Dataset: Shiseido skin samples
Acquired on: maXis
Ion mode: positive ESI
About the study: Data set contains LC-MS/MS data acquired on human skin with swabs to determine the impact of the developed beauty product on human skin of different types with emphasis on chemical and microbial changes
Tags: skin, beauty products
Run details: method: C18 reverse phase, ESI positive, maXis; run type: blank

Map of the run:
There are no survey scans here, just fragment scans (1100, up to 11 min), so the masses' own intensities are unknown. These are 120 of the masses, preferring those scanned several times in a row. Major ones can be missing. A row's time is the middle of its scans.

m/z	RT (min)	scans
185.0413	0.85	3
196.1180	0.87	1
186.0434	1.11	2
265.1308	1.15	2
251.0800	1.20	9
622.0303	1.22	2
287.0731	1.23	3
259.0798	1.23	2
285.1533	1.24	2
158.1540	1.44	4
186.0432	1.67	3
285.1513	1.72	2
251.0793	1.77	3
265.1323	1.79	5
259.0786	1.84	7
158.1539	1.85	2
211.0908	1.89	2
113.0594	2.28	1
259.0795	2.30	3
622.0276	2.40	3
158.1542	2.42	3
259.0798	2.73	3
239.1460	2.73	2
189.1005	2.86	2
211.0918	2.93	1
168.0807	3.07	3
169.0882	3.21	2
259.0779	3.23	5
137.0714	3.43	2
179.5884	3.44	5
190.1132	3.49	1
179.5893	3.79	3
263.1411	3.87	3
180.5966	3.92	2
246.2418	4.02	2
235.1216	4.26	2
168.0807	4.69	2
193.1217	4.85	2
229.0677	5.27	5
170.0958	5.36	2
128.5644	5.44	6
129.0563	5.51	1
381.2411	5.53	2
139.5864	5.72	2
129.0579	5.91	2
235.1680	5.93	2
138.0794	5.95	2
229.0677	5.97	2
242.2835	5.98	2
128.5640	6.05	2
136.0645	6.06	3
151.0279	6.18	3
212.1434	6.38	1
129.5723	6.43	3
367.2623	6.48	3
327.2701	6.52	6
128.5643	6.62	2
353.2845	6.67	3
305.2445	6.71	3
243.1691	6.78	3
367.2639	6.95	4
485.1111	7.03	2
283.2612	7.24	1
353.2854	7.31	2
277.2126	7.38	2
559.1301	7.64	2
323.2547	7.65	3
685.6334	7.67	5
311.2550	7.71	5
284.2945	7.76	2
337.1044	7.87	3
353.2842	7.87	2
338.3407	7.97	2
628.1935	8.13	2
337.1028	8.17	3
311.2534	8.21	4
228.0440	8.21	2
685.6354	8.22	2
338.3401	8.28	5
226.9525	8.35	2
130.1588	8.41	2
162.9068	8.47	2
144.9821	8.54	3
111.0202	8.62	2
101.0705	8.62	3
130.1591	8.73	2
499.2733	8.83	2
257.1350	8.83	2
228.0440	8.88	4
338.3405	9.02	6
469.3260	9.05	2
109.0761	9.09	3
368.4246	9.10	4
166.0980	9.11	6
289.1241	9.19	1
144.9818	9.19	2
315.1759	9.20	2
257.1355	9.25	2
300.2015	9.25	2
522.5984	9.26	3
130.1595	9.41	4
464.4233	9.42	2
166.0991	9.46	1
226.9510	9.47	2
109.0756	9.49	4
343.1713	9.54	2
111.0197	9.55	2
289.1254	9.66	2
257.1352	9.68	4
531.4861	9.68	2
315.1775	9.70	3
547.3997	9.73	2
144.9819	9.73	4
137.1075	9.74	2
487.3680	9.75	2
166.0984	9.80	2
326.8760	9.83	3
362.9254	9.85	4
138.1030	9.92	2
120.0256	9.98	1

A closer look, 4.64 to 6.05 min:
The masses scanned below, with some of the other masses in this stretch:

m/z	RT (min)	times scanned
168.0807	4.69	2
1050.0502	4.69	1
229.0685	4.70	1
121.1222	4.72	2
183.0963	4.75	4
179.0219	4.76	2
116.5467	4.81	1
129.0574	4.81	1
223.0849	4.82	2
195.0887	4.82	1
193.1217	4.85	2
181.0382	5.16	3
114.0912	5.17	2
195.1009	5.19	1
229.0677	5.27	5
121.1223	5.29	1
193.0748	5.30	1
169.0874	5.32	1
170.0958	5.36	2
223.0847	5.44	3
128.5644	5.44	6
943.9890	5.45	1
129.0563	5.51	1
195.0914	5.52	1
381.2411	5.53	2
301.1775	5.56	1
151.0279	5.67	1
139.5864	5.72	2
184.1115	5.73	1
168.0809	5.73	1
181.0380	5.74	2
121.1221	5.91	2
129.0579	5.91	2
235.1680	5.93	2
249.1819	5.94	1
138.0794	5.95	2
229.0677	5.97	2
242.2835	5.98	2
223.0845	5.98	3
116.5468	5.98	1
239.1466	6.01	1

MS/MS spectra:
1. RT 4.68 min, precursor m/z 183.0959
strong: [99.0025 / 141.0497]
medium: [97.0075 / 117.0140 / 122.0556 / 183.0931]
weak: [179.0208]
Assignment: Losses from the precursor: C3H6 to 141.0497. Candidate ion formulas, none certain: C9H15N2S+, score 0.09.

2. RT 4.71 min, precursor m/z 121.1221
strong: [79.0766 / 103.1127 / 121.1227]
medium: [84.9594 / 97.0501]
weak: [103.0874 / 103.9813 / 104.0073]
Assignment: Losses from the precursor: H2O to 103.1127. By mass alone: 103.1127 C6H15O+.

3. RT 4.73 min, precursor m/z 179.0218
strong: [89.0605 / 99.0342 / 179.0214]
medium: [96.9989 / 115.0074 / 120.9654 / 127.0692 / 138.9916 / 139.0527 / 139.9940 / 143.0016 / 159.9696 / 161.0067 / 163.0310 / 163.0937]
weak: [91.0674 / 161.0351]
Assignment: Losses from the precursor: 2 H2O to 143.0016.

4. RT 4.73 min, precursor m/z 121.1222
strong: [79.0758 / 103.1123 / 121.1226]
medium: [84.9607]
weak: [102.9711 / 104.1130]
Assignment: Losses from the precursor: H2O to 103.1123, C3H6 to 79.0758. By mass alone: 103.1123 C6H15O+.

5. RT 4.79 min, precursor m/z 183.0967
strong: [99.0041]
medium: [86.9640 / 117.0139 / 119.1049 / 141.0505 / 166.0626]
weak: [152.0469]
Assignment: Losses from the precursor: C3H6 to 141.0505. By mass alone: 119.1049 C6H15O2+.

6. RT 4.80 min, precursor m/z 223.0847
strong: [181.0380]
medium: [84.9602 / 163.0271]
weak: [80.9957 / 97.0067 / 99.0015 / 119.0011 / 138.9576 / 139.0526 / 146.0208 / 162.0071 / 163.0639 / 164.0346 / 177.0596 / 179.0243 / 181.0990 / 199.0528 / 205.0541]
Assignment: Likely metal adduct ion. (p = 0.83)

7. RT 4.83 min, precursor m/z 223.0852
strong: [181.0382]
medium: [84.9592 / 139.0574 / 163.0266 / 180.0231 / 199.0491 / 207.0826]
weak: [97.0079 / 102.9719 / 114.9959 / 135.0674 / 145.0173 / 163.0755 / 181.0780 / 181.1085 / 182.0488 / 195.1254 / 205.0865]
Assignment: Likely metal adduct ion. (p = 0.83)

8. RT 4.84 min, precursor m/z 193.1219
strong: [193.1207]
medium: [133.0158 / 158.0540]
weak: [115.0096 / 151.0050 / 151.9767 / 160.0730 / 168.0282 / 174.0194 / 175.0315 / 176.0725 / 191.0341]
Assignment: Ion formula probably C12H17O2+. May be an in-source fragment.

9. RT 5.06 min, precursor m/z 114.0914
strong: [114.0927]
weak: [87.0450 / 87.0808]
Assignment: Ion formula probably C6H12NO+. This ion alone may not settle the call. (p = 0.85).
Peaks:
  m/z 114.0927 C6H12NO+ precursor
  m/z 87.0808 C5H11O+

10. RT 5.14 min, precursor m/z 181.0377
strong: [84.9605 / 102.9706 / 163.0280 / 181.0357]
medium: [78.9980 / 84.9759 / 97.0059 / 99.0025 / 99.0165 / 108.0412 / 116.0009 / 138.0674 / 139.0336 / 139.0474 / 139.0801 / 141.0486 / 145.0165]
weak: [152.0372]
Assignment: Losses from the precursor: H2O to 163.0280, 2 H2O to 145.0165.

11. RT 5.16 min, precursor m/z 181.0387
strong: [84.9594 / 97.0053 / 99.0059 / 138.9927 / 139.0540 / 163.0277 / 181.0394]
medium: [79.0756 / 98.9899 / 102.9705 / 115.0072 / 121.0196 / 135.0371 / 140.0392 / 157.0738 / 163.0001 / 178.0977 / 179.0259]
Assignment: Losses from the precursor: H2O to 163.0277, C3H6 to 138.9927.

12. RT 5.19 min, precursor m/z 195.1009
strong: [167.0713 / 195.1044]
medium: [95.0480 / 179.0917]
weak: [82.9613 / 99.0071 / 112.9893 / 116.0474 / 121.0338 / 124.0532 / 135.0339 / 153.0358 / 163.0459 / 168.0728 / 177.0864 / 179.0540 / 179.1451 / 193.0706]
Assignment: Candidate ion formulas, none certain: C11H15O3+, score 0.69. Top candidate: [M+H]+ of C11H14O3. If C11H15O3+: assigned ions: 167.0713 C9H11O3+, 99.0071 C4H3O3+, 95.0480 C6H7O+.

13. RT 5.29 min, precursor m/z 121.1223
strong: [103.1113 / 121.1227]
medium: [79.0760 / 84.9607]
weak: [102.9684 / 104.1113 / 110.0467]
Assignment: Losses from the precursor: H2O to 103.1113, C3H6 to 79.0760. By mass alone: 103.1113 C6H15O+.

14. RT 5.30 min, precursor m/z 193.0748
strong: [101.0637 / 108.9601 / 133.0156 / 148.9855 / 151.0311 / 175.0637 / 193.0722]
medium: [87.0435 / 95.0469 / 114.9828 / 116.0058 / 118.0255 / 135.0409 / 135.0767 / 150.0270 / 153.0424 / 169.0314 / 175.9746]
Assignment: Losses from the precursor: H2O to 175.0637. By mass alone: 87.0435 C4H7O2+.

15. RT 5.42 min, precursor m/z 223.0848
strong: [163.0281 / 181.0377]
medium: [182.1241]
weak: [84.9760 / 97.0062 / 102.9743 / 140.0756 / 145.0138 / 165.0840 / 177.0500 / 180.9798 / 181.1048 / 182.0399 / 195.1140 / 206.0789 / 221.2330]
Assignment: Likely metal adduct ion. (p = 0.83)

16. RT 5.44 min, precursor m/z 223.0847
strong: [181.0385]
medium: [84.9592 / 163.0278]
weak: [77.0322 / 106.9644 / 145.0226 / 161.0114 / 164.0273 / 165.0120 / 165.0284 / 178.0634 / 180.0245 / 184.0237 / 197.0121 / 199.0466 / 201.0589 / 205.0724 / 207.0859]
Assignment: Likely metal adduct ion. (p = 0.83)

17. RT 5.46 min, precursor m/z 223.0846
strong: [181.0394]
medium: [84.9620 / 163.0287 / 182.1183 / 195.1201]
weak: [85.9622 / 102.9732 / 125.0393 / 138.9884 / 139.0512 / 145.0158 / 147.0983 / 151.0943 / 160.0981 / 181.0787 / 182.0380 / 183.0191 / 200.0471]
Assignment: Likely metal adduct ion. (p = 0.83)

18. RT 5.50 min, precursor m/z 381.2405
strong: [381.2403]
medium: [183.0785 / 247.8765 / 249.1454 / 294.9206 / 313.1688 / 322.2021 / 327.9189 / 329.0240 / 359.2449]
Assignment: Ion formula probably C23H34NaO3+. This ion alone may not settle the call.

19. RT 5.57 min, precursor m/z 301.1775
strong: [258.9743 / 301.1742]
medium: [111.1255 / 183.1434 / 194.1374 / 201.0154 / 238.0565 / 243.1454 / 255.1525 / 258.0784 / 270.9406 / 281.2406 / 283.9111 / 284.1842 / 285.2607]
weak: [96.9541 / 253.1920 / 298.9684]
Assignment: Ion formula probably C17H26NaO3+. This ion alone may not settle the call. Much of the strong signal is not assigned to this ion.

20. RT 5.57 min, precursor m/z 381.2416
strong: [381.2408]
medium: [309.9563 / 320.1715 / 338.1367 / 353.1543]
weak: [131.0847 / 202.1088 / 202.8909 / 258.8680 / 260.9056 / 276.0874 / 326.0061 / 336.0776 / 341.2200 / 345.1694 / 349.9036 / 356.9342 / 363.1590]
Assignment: Ion formula probably C23H34NaO3+. This ion alone may not settle the call.

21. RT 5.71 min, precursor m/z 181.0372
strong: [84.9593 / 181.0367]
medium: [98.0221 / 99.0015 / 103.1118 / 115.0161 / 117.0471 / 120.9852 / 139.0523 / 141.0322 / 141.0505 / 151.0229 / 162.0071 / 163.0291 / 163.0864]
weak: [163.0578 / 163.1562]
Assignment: Unknown.

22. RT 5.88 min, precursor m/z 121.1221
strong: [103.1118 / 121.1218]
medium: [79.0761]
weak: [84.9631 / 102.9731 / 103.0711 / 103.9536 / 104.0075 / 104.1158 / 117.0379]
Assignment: Losses from the precursor: H2O to 103.1118, C3H6 to 79.0761. By mass alone: 103.1118 C6H15O+.

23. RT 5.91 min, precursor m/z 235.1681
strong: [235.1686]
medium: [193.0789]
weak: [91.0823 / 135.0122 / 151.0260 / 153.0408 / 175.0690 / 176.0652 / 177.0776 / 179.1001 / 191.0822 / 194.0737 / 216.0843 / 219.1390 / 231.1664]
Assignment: Ion formula probably C15H23O2+. A better scan would help confirm this.

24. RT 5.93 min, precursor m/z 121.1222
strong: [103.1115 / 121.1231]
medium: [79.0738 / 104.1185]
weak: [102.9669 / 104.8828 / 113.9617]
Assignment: Losses from the precursor: H2O to 103.1115. By mass alone: 104.1185 C4H14N3+, 103.1115 C6H15O+.

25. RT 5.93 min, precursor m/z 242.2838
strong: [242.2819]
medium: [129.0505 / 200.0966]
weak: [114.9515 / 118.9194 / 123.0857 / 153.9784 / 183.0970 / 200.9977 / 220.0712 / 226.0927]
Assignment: Ion formula probably C16H36N+.

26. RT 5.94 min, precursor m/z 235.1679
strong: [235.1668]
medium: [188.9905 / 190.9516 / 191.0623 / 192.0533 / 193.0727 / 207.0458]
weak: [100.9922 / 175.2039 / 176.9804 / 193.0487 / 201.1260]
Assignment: Ion formula probably C15H23O2+. A better scan would help confirm this. Much of the strong signal is not assigned to this ion.

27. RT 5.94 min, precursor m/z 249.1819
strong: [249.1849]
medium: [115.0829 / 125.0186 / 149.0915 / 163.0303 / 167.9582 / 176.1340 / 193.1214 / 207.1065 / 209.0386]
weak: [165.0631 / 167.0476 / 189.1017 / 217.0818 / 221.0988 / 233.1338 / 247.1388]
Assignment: Ion formula probably C16H25O2+. A better scan would help confirm this.

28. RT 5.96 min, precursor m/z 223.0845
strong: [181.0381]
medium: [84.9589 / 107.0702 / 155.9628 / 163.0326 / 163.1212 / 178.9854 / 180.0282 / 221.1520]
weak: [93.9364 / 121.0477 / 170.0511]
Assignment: Likely metal adduct ion. A better scan would help confirm this. (p = 0.81)

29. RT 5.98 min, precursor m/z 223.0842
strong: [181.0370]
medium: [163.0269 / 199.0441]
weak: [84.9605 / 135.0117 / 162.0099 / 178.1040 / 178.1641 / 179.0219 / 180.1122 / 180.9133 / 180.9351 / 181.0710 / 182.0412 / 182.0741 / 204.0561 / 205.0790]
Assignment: Likely metal adduct ion. (p = 0.83)

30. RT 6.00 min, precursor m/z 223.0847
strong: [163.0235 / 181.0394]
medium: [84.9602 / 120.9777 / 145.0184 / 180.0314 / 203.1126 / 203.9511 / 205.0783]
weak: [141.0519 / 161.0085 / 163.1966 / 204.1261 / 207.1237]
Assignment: Likely metal adduct ion. (p = 0.83)

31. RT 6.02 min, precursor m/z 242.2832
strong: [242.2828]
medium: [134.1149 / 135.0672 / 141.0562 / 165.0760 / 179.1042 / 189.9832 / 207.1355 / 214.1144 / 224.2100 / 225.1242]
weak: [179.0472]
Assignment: Ion formula probably C16H36N+. A better scan would help confirm this. Much of the strong signal is not assigned to this ion.

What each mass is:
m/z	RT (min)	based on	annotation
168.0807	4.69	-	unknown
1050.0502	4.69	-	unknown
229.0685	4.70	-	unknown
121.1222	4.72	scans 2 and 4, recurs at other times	unknown (perhaps background, or a peak's tail)
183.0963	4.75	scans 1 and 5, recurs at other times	unknown (perhaps background, or a peak's tail)
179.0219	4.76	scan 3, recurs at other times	unknown (perhaps background, or a peak's tail)
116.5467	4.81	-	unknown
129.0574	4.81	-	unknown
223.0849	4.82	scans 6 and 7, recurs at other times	probably a metal adduct ion (perhaps background, or a peak's tail)
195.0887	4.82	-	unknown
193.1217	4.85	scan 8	tentatively C12H17O2+
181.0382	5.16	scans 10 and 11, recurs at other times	unknown (perhaps background, or a peak's tail)
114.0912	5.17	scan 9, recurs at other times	tentatively C6H12NO+ (perhaps background, or a peak's tail)
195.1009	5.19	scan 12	unknown
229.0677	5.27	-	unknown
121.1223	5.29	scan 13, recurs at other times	unknown (perhaps background, or a peak's tail)
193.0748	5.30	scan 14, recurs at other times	unknown (perhaps background, or a peak's tail)
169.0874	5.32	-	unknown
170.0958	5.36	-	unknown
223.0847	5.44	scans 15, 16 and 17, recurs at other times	probably a metal adduct ion (perhaps background, or a peak's tail)
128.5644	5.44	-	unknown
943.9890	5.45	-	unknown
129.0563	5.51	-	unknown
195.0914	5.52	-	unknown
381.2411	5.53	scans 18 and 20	tentatively C23H34NaO3+
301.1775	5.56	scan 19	tentatively C17H26NaO3+ (the spectrum may be mixed)
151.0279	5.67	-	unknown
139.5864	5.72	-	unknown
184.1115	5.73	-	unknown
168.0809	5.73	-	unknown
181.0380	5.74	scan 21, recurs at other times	unknown (perhaps background, or a peak's tail)
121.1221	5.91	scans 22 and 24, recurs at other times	unknown (perhaps background, or a peak's tail)
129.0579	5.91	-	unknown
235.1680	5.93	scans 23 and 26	tentatively C15H23O2+
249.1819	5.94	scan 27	tentatively C16H25O2+
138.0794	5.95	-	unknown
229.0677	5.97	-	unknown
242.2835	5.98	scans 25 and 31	tentatively C16H36N+
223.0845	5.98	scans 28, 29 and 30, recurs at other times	probably a metal adduct ion (perhaps background, or a peak's tail)
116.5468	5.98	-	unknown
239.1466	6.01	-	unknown